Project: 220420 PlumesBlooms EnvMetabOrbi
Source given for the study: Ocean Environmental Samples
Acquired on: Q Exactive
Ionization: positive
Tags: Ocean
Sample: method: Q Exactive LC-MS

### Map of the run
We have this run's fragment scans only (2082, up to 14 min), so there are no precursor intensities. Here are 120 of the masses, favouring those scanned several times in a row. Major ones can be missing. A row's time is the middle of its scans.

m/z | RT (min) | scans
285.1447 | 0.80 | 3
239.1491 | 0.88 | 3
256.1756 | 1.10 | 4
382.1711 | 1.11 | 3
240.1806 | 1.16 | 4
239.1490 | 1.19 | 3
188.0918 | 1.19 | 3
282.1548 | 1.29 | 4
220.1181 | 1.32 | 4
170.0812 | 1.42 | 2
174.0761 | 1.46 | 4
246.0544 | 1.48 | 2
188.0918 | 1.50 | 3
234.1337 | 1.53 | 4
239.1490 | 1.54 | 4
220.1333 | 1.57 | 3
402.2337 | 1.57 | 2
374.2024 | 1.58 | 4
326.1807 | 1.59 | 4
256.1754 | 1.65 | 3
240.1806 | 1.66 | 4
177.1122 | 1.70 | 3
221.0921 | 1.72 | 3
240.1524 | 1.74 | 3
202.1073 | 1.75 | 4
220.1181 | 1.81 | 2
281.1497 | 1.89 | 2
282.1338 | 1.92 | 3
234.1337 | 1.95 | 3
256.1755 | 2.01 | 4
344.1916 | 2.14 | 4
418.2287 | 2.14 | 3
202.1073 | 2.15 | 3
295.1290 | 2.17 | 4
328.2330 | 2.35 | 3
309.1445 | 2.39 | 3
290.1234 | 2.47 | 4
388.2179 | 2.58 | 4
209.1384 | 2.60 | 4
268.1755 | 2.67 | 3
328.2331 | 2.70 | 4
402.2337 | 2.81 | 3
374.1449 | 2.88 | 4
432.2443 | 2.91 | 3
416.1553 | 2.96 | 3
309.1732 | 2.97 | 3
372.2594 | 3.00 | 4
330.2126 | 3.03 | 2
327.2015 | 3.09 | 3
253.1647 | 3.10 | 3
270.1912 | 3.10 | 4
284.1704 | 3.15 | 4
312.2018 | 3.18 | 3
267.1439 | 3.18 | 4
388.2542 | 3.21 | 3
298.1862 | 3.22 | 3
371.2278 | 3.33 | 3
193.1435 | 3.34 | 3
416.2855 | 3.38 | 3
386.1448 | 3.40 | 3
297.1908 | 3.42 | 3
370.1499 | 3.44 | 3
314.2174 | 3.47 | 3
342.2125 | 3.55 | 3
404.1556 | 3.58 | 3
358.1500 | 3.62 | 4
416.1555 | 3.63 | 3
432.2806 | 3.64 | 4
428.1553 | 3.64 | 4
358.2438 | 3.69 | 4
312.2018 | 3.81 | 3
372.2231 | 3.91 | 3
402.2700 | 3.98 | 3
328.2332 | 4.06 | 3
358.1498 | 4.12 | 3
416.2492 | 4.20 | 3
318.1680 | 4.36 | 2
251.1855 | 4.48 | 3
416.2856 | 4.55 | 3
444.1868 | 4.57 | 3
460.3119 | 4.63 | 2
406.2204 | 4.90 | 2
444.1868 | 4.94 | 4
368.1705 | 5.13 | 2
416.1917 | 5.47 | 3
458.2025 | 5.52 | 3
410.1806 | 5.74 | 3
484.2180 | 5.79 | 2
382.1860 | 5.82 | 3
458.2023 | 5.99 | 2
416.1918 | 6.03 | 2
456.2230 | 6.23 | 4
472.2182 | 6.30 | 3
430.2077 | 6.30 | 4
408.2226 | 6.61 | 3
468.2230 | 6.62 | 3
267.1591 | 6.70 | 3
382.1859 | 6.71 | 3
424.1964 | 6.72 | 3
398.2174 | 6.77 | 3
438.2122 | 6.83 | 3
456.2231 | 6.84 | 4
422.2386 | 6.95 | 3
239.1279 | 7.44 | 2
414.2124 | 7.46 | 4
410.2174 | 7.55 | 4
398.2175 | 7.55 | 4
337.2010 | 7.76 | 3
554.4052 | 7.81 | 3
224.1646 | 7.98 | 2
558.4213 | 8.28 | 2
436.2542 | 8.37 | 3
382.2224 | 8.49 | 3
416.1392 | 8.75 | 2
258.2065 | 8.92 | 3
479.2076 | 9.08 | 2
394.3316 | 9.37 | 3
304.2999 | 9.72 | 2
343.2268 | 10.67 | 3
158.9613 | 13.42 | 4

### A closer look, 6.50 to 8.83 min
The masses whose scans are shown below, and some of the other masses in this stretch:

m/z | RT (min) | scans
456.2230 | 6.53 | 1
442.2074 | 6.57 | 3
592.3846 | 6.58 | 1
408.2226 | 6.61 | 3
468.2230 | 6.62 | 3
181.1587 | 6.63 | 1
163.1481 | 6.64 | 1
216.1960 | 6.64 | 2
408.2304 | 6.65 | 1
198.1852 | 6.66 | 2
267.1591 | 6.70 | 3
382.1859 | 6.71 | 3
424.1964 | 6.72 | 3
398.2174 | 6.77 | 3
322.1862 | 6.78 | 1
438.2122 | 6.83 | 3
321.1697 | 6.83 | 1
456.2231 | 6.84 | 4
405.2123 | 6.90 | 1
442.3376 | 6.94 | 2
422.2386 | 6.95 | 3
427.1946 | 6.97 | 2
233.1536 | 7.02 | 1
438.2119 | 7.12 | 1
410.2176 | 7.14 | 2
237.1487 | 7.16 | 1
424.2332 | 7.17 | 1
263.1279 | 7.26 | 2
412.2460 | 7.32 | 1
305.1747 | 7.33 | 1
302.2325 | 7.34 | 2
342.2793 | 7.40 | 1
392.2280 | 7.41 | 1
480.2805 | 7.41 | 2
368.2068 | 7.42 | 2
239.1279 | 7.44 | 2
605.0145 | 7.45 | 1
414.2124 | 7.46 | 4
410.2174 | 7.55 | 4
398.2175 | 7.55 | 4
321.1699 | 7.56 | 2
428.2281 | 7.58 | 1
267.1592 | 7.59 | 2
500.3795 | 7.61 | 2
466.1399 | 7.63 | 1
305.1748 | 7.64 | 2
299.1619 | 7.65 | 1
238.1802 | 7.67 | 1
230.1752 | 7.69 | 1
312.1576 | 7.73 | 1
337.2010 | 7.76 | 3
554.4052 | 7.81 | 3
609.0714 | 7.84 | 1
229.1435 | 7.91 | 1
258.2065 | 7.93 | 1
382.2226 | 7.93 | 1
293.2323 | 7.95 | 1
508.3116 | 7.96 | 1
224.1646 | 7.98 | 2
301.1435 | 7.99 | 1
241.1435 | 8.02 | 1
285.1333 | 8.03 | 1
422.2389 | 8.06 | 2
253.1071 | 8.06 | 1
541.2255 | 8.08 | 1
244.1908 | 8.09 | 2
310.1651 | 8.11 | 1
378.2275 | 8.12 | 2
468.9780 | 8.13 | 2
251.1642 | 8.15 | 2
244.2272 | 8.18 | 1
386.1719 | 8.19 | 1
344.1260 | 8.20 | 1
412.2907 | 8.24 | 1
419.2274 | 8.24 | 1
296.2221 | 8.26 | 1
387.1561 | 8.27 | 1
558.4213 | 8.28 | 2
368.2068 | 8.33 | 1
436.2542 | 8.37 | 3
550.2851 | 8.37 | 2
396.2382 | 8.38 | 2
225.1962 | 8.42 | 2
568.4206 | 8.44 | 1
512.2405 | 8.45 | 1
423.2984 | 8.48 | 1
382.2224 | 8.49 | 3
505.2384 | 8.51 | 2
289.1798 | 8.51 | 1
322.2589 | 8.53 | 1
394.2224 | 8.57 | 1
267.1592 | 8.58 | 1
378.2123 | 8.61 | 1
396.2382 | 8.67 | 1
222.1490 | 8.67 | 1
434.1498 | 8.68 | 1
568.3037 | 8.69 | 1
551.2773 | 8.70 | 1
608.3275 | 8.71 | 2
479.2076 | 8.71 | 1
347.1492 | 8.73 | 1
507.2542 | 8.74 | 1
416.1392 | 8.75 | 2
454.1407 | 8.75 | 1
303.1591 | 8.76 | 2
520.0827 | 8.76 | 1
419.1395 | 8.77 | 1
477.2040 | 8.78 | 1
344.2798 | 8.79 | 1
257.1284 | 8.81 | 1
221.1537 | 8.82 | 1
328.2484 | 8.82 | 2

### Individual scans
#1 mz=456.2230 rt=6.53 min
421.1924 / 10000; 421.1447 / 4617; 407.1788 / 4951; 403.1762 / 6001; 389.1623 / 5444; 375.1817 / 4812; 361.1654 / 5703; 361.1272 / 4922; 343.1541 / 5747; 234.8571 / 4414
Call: C22H34NO9+; most likely C22H30O9 as [M+NH4]+. No structure assigned.

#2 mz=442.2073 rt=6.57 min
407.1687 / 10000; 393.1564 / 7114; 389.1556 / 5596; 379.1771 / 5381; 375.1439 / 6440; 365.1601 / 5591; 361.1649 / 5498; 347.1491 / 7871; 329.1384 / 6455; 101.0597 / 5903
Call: Composition C21H32NO9+; not identified further. (p = 1.00).
Fragment ions: 101.0597: C5H9O2+ | 329.1384: C19H21O5+ | 347.1491: C19H23O6+ | 361.1649: C20H25O6+ | 365.1601: C19H25O7+ (loss of C2H7NO2) | 375.1439: C20H23O7+

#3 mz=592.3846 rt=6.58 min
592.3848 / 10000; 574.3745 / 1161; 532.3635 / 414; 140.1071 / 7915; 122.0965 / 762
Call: Composition C33H54NO8+; not identified further. (p = 0.91).
Fragment ions: 122.0965: C8H12N+ | 140.1071: C8H14NO+ | 532.3635: C31H50NO6+ (loss of C2H4O2) | 574.3745: C33H52NO7+ (loss of H2O) | 592.3848: C33H54NO8+ precursor

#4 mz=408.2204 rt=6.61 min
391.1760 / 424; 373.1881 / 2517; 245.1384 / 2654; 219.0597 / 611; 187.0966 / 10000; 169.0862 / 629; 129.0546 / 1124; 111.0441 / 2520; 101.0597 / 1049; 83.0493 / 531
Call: Fragments with one fitting formula: 169.0862 C9H13O3+, 129.0546 C6H9O3+, 111.0441 C6H7O2+, 101.0597 C5H9O2+, 83.0493 C5H7O+. Candidate ion formulas, none certain: C22H34NO4S+ 0.33. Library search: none.

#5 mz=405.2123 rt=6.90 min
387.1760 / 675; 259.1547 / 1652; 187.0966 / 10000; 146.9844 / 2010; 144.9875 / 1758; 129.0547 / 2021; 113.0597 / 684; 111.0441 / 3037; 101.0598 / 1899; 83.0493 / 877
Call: C19H33O9+; most likely C19H32O9 as [M+H]+. No structure assigned. (p = 0.92).
Fragment ions: 83.0493: C5H7O+ | 101.0598: C5H9O2+ | 111.0441: C6H7O2+ | 113.0597: C6H9O2+ | 129.0547: C6H9O3+ | 187.0966: C9H15O4+ | 259.1547: C13H23O5+

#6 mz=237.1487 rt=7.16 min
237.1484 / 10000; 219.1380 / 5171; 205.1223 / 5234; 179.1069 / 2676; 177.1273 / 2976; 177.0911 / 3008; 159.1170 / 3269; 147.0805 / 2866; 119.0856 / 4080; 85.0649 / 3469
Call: Composition C14H21O3+; not identified further. (p = 0.99).
Fragment ions: 85.0649: C5H9O+ | 119.0856: C9H11+ | 147.0805: C10H11O+ (loss of C4H10O2) | 159.1170: C12H15+ (loss of C2H6O3) | 177.0911: C11H13O2+ (loss of C3H8O) | 177.1273: C12H17O+ (loss of C2H4O2) | 179.1069: C11H15O2+ (loss of C3H6O) | 205.1223: C13H17O2+ (loss of CH4O) | 219.1380: C14H19O2+ (loss of H2O) | 237.1484: C14H21O3+ precursor

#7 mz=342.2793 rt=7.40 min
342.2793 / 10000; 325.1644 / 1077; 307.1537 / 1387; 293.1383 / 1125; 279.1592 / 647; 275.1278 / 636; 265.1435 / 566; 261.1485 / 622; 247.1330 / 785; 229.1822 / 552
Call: No confident formula. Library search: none.

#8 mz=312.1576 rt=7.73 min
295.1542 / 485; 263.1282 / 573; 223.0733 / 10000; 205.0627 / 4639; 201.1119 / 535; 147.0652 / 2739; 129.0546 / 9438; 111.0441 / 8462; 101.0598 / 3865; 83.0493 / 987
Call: Fragments with one fitting formula: 147.0652 C6H11O4+, 129.0546 C6H9O3+, 111.0441 C6H7O2+, 101.0598 C5H9O2+, 83.0493 C5H7O+. No confident formula. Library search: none.

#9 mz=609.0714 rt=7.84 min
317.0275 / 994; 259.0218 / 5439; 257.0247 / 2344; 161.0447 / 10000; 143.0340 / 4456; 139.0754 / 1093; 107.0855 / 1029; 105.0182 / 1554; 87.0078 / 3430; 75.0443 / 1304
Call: Fragments with one fitting formula: 161.0447 C6H9O5+, 143.0340 C6H7O4+, 139.0754 C8H11O2+, 107.0855 C8H11+, 105.0182 C3H5O4+, 87.0078 C3H3O3+, 75.0443 C3H7O2+. No confident formula. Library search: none.

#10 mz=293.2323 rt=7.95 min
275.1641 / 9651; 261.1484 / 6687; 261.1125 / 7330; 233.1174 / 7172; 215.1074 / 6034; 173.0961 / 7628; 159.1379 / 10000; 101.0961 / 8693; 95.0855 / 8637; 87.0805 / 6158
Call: Tentative composition C15H33O5+. Another ion of the same compound would help confirm this.

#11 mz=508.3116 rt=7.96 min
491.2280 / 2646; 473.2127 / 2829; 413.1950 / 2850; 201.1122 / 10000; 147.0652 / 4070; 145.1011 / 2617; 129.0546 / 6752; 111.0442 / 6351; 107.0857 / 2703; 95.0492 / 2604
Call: C24H46NO10+; most likely C24H42O10 as [M+NH4]+. No structure assigned. (p = 0.94).
Fragment ions: 95.0492: C6H7O+ | 107.0857: C8H11+ | 111.0442: C6H7O2+ | 129.0546: C6H9O3+ | 145.1011: C11H13+ | 147.0652: C6H11O4+ | 201.1122: C10H17O4+
Ranked candidates for C24H42O10 [M+NH4]+: O=C(CCCCC(=O)OCCCCOC(=O)CCCCC(=O)OCCCCO)OCCCCO 16% | not listed 84%

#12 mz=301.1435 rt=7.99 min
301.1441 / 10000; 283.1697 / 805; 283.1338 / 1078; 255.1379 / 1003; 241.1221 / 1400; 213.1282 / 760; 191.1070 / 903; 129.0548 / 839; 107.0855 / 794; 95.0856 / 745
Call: Composition C18H21O4+; not identified further. (p = 0.95).
Fragment ions: 95.0856: C7H11+ | 107.0855: C8H11+ | 129.0548: C6H9O3+ | 191.1070: C12H15O2+ | 213.1282: C15H17O+ (loss of C3H4O3) | 241.1221: C16H17O2+ (loss of C2H4O2) | 255.1379: C17H19O2+ (loss of CH2O2) | 283.1338: C18H19O3+ (loss of H2O) | 301.1441: C18H21O4+ precursor

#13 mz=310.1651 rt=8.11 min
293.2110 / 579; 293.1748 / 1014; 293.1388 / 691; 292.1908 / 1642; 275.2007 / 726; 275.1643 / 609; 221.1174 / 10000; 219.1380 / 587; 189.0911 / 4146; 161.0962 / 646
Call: C16H24NO5+; most likely C16H20O5 as [M+NH4]+. No structure assigned. (p = 0.83).
Fragment ions: 161.0962: C11H13O+ | 189.0911: C12H13O2+ | 219.1380: C14H19O2+ (loss of C2H5NO3) | 221.1174: C13H17O3+ (loss of C3H7NO2) | 293.1388: C16H21O5+ (loss of NH3)

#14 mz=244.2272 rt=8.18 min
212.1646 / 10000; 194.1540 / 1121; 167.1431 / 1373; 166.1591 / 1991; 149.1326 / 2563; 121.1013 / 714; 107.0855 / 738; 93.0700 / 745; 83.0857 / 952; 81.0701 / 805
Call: Composition C14H30NO2+; not identified further. Some main peaks are unassigned, so the spectrum may be mixed.

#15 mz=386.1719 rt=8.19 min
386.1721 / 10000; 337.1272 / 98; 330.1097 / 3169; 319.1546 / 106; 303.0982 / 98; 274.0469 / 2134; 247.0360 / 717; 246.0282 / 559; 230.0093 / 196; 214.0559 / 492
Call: Tentative composition C21H28N3S2+. (p = 0.59).
Fragment ions: 214.0559: C12H10N2S+• | 230.0093: C12H8NS2+ | 246.0282: C12H10N2S2+• | 247.0360: C12H11N2S2+ | 274.0469: C13H12N3S2+ | 330.1097: C17H20N3S2+ (loss of C4H8) | 386.1721: C21H28N3S2+ precursor

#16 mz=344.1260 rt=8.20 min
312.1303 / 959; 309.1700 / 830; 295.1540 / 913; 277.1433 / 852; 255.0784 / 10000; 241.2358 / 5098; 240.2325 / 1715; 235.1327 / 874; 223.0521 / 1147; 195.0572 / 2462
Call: Likely calcium adduct ion: CaC13H24N2O6+. (p = 0.53)

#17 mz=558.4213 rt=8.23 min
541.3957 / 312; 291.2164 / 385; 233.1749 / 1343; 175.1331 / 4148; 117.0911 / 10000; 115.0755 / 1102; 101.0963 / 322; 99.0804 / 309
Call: Tentatively PPG (9), CC(O)COC(C)COC(C)COC(C)COC(C)COC(C)COC(C)COC(C)COC(C)CO (C27H56O10, [M+NH4]+). (p = 0.67). Class: Organooxygen compounds.
Fragment ions: 115.0755: C6H11O2+ | 117.0911: C6H13O2+ | 175.1331: C9H19O3+ | 233.1749: C12H25O4+
Ranked candidates for C27H56O10 [M+NH4]+: PPG (9), CC(O)COC(C)COC(C)COC(C)COC(C)COC(C)COC(C)COC(C)COC(C)CO 67% | not listed 33%

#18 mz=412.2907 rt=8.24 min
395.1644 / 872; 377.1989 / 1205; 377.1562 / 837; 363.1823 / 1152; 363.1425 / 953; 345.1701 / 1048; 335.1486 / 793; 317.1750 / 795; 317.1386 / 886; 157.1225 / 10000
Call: Tentative composition C19H42NO8+. This spectrum alone may not be enough to confirm it. (p = 0.72).
Fragment ions: 157.1225: C9H17O2+

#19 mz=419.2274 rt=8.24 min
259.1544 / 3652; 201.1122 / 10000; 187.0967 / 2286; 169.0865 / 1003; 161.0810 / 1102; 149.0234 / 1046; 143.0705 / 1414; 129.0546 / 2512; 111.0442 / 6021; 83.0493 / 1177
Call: [M+H]+ of C20H34O9; probably (AA-BD)2 linear, O=C(O)CCCCC(=O)OCCCCOC(=O)CCCCC(=O)OCCCCO or a near isomer. (p = 0.81).
Fragment ions: 83.0493: C5H7O+ | 111.0442: C6H7O2+ | 129.0546: C6H9O3+ | 143.0705: C7H11O3+ | 149.0234: C8H5O3+ | 161.0810: C7H13O4+ | 169.0865: C9H13O3+ | 187.0967: C9H15O4+ | 201.1122: C10H17O4+ | 259.1544: C13H23O5+

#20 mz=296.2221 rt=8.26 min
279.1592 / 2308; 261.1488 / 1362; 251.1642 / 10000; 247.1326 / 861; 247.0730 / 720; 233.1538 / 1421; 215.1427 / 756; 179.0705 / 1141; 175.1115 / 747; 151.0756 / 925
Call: C17H30NO3+; most likely C17H26O3 as [M+NH4]+. No structure assigned. (p = 0.81).
Fragment ions: 151.0756: C9H11O2+ | 215.1427: C15H19O+ | 233.1538: C15H21O2+ | 251.1642: C15H23O3+ (loss of C2H7N)

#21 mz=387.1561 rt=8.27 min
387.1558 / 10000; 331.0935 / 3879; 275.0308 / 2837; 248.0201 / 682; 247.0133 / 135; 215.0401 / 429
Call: Tentative composition C21H27N2OS2+. (p = 0.54).
Fragment ions: 215.0401: C12H9NOS+• | 248.0201: C12H10NOS2+ | 275.0308: C13H11N2OS2+ | 331.0935: C17H19N2OS2+ (loss of C4H8) | 387.1558: C21H27N2OS2+ precursor

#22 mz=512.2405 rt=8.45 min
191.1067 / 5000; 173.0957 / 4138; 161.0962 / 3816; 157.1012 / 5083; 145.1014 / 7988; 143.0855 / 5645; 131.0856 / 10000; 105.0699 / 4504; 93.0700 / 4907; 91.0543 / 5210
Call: Candidate ion formulas, none certain: C25H39NO8P+ 0.55. Top candidate: [M+H]+ of C25H38NO8P. Under C25H39NO8P+: fragments: 191.1067 C12H15O2+, 173.0957 C12H13O+, 161.0962 C11H13O+, 157.1012 C12H13+, 145.1014 C11H13+, 143.0855 C11H11+, 131.0856 C10H11+, 105.0699 C8H9+, 93.0700 C7H9+, 91.0543 C7H7+. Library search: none.

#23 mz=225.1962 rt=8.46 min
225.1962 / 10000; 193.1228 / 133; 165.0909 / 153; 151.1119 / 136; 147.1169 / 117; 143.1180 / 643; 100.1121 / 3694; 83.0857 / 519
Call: Likely Dicyclohexylurea, O=C(NC1CCCCC1)NC1CCCCC1 (C13H24N2O, [M+H]+). (p = 0.71). Class: Organic carbonic acids and derivatives.
Fragment ions: 83.0857: C6H11+ (piece *C1CCCCC1) | 100.1121: C6H14N+ (piece *NC1CCCCC1) | 143.1180: C7H15N2O+ (piece *NC(=O)NC1CCCCC1) | 225.1962: C13H25N2O+ precursor
Ranked candidates for C13H24N2O [M+H]+: Dicyclohexylurea, O=C(NC1CCCCC1)NC1CCCCC1 71% | not listed 29%

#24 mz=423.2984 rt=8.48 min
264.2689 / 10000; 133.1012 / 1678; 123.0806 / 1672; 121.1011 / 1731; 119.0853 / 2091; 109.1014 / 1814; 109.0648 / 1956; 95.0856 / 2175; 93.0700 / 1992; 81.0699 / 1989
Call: [M+H]+ of C20H43N2O5P; probably Sphingosyl PE (d18:1), CCCCCCCCCCCCCC=CC(O)C(N)COP(=O)(O)OCCN or a near isomer. A better scan would help confirm this. (p = 0.79).
Fragment ions: 81.0699: C6H9+ | 93.0700: C7H9+ | 95.0856: C7H11+ | 109.0648: C7H9O+ | 109.1014: C8H13+ | 119.0853: C9H11+ | 121.1011: C9H13+ | 123.0806: C8H11O+ | 133.1012: C10H13+ | 264.2689: C18H34N+
Ranked candidates for C20H43N2O5P [M+H]+: Sphingosyl PE (d18:1), CCCCCCCCCCCCCC=CC(O)C(N)COP(=O)(O)OCCN 33% | not listed 67%

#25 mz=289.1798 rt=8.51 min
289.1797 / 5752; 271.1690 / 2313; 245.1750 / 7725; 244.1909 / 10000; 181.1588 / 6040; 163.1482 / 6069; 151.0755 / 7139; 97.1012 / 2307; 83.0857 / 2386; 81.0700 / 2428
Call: Tentative composition C18H25O3+. (p = 0.83).
Fragment ions: 81.0700: C6H9+ | 83.0857: C6H11+ | 97.1012: C7H13+ | 151.0755: C9H11O2+ | 163.1482: C12H19+ | 181.1588: C12H21O+ | 271.1690: C18H23O2+ (loss of H2O) | 289.1797: C18H25O3+ precursor

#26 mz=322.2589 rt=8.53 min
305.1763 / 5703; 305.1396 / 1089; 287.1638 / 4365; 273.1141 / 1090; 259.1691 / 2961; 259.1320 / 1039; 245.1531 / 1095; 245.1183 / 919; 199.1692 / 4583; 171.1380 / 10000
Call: C16H36NO5+; most likely C16H32O5 as [M+NH4]+. No structure assigned. Some main peaks are unassigned, so the spectrum may be mixed.

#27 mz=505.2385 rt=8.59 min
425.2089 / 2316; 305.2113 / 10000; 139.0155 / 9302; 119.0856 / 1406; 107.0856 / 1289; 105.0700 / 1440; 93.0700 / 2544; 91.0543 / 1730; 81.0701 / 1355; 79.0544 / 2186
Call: Fragments with one fitting formula: 119.0856 C9H11+, 107.0856 C8H11+, 105.0700 C8H9+, 93.0700 C7H9+, 91.0543 C7H7+, 81.0701 C6H9+, 79.0544 C6H7+. Often a marker: 91.0543 (benzyl or tropylium); isomers are possible. No confident formula. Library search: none.

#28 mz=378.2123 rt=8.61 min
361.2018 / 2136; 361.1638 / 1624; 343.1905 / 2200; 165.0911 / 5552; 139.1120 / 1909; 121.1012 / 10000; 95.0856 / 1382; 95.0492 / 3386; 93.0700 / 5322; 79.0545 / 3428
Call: C17H32NO8+; most likely C17H28O8 as [M+NH4]+. No structure assigned. (p = 0.86).
Fragment ions: 79.0545: C6H7+ | 93.0700: C7H9+ | 95.0492: C6H7O+ | 95.0856: C7H11+ | 121.1012: C9H13+ | 139.1120: C9H15O+ | 165.0911: C10H13O2+

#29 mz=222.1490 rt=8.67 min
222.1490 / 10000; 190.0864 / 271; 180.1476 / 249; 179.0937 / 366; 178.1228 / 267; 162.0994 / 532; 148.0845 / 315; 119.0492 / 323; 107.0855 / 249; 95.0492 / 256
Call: Tentative composition C13H20NO2+.

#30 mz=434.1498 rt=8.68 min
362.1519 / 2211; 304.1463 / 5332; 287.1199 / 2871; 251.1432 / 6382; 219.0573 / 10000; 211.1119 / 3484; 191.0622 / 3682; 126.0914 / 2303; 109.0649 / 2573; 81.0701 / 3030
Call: Tentative composition C20H30Cl2NO5+. (p = 0.61).
Fragment ions: 81.0701: C6H9+ | 109.0649: C7H9O+ | 126.0914: C7H12NO+ | 191.0622: C12H12Cl+ | 211.1119: C15H15O+ | 219.0573: C13H12ClO+ | 251.1432: C18H19O+ | 287.1199: C18H20ClO+ | 304.1463: C18H23ClNO+ | 362.1519: C20H25ClNO3+

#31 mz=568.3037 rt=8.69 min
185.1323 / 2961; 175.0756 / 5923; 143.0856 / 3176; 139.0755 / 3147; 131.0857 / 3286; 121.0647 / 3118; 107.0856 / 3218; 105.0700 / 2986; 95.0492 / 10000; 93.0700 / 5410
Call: Fragments with one fitting formula: 143.0856 C11H11+, 139.0755 C8H11O2+, 131.0857 C10H11+, 121.0647 C8H9O+, 107.0856 C8H11+, 105.0700 C8H9+, 95.0492 C6H7O+, 93.0700 C7H9+. No confident formula. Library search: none.

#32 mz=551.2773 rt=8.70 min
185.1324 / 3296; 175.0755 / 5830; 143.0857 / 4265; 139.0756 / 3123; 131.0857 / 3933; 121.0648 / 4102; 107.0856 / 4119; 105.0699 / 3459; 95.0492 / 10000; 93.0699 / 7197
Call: Fragments with one fitting formula: 143.0857 C11H11+, 139.0756 C8H11O2+, 131.0857 C10H11+, 121.0648 C8H9O+, 107.0856 C8H11+, 105.0699 C8H9+, 95.0492 C6H7O+, 93.0699 C7H9+. Candidate ion formulas, none certain: C29H44O8P+ 0.29. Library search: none. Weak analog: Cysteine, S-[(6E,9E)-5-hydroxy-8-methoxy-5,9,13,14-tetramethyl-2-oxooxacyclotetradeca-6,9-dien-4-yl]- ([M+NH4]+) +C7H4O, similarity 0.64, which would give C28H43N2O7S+.

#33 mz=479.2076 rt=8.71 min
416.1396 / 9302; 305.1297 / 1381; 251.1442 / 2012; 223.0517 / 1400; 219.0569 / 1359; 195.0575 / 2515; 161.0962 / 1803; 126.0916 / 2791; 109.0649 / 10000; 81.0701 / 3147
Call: Fragments with one fitting formula: 126.0916 C7H12NO+, 109.0649 C7H9O+, 81.0701 C6H9+. No confident formula. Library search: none.

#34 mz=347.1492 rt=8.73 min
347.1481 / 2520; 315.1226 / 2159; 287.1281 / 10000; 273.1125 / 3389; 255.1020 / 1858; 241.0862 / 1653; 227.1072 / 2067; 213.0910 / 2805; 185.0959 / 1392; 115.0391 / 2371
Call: Tentative composition C19H23O6+. (p = 0.75).
Fragment ions: 115.0391: C5H7O3+ | 185.0959: C13H13O+ | 213.0910: C14H13O2+ | 227.1072: C15H15O2+ | 241.0862: C15H13O3+ | 255.1020: C16H15O3+ (loss of C3H8O3) | 273.1125: C16H17O4+ (loss of C3H6O2) | 287.1281: C17H19O4+ (loss of C2H4O2) | 315.1226: C18H19O5+ (loss of CH4O) | 347.1481: C19H23O6+ precursor

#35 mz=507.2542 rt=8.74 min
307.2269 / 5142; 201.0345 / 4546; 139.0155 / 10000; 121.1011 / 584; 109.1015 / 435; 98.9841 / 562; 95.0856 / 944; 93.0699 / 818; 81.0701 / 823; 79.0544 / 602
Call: Fragments with one fitting formula: 121.1011 C9H13+, 95.0856 C7H11+, 93.0699 C7H9+, 81.0701 C6H9+, 79.0544 C6H7+. No confident formula. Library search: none.

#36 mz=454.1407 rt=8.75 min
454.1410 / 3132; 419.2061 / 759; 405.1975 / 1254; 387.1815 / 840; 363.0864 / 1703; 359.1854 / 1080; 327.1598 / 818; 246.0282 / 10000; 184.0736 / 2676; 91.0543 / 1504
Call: Fragments with one fitting formula: 91.0543 C7H7+. Often a marker: 91.0543 (benzyl or tropylium); isomers are possible. No confident formula. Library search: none.

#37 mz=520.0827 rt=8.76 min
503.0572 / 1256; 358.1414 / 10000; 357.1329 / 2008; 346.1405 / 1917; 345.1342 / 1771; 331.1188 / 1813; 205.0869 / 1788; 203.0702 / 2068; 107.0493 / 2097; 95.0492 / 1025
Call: Neutral losses: NH3 to 503.0572. Fragments with one fitting formula: 107.0493 C7H7O+, 95.0492 C6H7O+. Candidate ion formulas, none certain: C25H23KNO7S+ 0.15. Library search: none.

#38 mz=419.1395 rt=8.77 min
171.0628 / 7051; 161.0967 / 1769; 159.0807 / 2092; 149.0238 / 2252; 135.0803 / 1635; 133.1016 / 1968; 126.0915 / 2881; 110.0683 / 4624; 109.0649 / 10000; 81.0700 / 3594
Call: Fragments with one fitting formula: 135.0803 C9H11O+, 133.1016 C10H13+, 126.0915 C7H12NO+, 109.0649 C7H9O+, 81.0700 C6H9+. No confident formula. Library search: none.

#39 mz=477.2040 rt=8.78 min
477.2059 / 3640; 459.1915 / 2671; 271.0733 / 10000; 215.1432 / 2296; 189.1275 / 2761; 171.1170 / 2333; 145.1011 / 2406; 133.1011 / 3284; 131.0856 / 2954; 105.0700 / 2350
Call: Candidate ion formulas, none certain: C25H34O7P+ 0.85. Top candidate: [M+H]+ of C25H33O7P. Under C25H34O7P+: fragment formulas: 271.0733 C12H16O5P+, 215.1432 C15H19O+, 189.1275 C13H17O+, 171.1170 C13H15+, 145.1011 C11H13+, 133.1011 C10H13+, 131.0856 C10H11+, 105.0700 C8H9+. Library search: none.

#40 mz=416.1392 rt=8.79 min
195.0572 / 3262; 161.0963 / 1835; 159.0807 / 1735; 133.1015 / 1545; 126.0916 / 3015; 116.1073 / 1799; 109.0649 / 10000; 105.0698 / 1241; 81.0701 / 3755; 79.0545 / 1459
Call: Tentative composition C20H28Cl2NO4+. (p = 0.62).
Fragment ions: 79.0545: C6H7+ | 81.0701: C6H9+ | 105.0698: C8H9+ | 109.0649: C7H9O+ | 116.1073: C6H14NO+ | 126.0916: C7H12NO+ | 133.1015: C10H13+ | 159.0807: C11H11O+ | 161.0963: C11H13O+ | 195.0572: C11H12ClO+

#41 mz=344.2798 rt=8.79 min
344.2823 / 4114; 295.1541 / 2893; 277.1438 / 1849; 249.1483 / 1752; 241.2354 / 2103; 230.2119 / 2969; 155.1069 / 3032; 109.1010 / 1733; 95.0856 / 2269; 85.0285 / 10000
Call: Tentative composition C19H38NO4+. (p = 0.85).
Fragment ions: 85.0285: C4H5O2+ | 95.0856: C7H11+ | 109.1010: C8H13+ | 155.1069: C9H15O2+ | 230.2119: C13H28NO2+ | 344.2823: C19H38NO4+ precursor

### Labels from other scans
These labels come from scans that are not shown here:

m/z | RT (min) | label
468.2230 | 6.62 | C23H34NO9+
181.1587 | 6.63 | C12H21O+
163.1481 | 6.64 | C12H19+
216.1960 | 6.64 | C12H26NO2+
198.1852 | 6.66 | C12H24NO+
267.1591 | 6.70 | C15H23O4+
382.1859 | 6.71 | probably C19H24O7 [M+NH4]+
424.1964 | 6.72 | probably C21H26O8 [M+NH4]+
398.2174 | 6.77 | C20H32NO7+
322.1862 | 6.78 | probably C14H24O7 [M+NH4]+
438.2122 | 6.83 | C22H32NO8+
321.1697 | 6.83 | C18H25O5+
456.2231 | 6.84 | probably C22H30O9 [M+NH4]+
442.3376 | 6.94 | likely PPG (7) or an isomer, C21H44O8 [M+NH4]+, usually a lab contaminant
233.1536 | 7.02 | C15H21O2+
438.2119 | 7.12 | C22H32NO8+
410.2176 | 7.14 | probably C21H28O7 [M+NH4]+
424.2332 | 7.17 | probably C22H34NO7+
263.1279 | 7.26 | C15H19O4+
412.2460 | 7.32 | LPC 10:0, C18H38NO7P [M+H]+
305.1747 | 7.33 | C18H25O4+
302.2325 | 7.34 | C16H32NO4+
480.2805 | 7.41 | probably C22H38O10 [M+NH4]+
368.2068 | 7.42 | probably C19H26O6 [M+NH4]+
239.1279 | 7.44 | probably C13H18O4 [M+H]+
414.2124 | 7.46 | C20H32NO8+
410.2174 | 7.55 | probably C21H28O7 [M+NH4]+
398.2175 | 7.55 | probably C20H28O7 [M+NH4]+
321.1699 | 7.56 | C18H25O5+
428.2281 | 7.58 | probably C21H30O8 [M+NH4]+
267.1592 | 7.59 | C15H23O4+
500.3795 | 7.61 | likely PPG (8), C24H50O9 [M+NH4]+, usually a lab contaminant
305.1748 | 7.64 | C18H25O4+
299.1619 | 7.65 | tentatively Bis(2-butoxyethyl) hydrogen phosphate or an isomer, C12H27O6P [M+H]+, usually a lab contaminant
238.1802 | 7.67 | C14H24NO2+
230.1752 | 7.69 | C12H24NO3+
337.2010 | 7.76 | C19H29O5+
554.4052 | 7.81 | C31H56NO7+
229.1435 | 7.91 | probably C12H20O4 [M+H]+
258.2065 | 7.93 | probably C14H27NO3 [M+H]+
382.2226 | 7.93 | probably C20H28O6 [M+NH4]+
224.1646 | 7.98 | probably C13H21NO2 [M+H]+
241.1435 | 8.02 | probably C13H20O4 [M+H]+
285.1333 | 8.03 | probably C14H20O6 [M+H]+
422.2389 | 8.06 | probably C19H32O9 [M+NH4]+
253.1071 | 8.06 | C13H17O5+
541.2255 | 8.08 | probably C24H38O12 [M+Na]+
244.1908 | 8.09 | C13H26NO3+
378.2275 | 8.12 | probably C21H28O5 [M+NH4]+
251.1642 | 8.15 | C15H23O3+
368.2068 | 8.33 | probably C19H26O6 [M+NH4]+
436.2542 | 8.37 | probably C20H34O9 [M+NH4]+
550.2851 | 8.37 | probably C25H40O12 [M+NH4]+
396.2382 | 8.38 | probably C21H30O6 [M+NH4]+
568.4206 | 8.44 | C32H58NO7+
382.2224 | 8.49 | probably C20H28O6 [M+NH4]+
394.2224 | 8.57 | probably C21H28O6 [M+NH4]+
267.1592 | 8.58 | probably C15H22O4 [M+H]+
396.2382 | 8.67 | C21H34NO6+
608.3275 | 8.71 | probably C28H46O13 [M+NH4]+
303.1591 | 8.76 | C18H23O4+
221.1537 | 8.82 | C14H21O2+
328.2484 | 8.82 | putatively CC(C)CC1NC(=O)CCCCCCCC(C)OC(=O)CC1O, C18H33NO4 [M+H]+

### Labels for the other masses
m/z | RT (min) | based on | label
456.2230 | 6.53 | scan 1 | probably C22H30O9 [M+NH4]+
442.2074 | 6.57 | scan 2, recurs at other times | C21H32NO9+ (perhaps background, or a peak's tail)
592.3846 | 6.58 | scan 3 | C33H54NO8+
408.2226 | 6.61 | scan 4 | not assigned
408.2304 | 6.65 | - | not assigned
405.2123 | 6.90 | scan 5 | probably C19H32O9 [M+H]+
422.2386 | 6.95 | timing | probably [M+NH4]+ of the molecule that gives 405.2123 (C19H32O9)
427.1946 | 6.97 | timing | probably [M+Na]+ of the molecule that gives 405.2123 (C19H32O9)
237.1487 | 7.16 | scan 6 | C14H21O3+
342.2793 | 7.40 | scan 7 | not assigned
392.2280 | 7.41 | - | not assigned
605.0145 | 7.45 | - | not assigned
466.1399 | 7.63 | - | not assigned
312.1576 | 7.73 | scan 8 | not assigned
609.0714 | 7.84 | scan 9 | not assigned
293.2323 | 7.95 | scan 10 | tentatively C15H33O5+
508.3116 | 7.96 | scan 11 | probably C24H42O10 [M+NH4]+
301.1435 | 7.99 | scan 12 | C18H21O4+
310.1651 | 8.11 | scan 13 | probably C16H20O5 [M+NH4]+
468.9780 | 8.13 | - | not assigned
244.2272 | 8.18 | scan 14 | probably C14H30NO2+ (the spectrum may be mixed)
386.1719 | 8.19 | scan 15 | tentatively C21H28N3S2+
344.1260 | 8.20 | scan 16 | probably a calcium adduct ion
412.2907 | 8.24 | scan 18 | tentatively C19H42NO8+
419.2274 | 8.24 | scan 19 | likely (AA-BD)2 linear or an isomer, C20H34O9 [M+H]+, usually a lab contaminant
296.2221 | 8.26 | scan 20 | probably C17H26O3 [M+NH4]+
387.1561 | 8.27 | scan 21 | tentatively C21H27N2OS2+
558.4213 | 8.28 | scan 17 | tentatively PPG (9), C27H56O10 [M+NH4]+, usually a lab contaminant
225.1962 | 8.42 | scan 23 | likely Dicyclohexylurea, C13H24N2O [M+H]+, usually a lab contaminant
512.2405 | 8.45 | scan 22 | not assigned
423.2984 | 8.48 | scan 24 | likely Sphingosyl PE (d18:1) or an isomer, C20H43N2O5P [M+H]+
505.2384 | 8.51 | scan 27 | not assigned
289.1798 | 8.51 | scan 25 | tentatively C18H25O3+
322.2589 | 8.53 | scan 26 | probably C16H32O5 [M+NH4]+ (the spectrum may be mixed)
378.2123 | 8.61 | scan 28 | probably C17H28O8 [M+NH4]+
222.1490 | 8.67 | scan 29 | tentatively C13H20NO2+
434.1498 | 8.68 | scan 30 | tentatively C20H30Cl2NO5+
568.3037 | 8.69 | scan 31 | not assigned
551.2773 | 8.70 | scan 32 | not assigned
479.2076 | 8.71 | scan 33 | not assigned
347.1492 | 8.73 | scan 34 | tentatively C19H23O6+
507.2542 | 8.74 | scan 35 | not assigned
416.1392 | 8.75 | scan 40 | tentatively C20H28Cl2NO4+
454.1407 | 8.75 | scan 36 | not assigned
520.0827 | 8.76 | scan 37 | not assigned
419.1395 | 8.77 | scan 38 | not assigned
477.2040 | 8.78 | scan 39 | not assigned
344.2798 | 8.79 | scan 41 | tentatively C19H38NO4+
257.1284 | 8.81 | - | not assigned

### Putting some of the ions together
- At 6.90 min, 3 masses probably come from one molecule, C19H32O9: 405.2123 [M+H]+, 427.1946 [M+Na]+ and 422.2386 [M+NH4]+.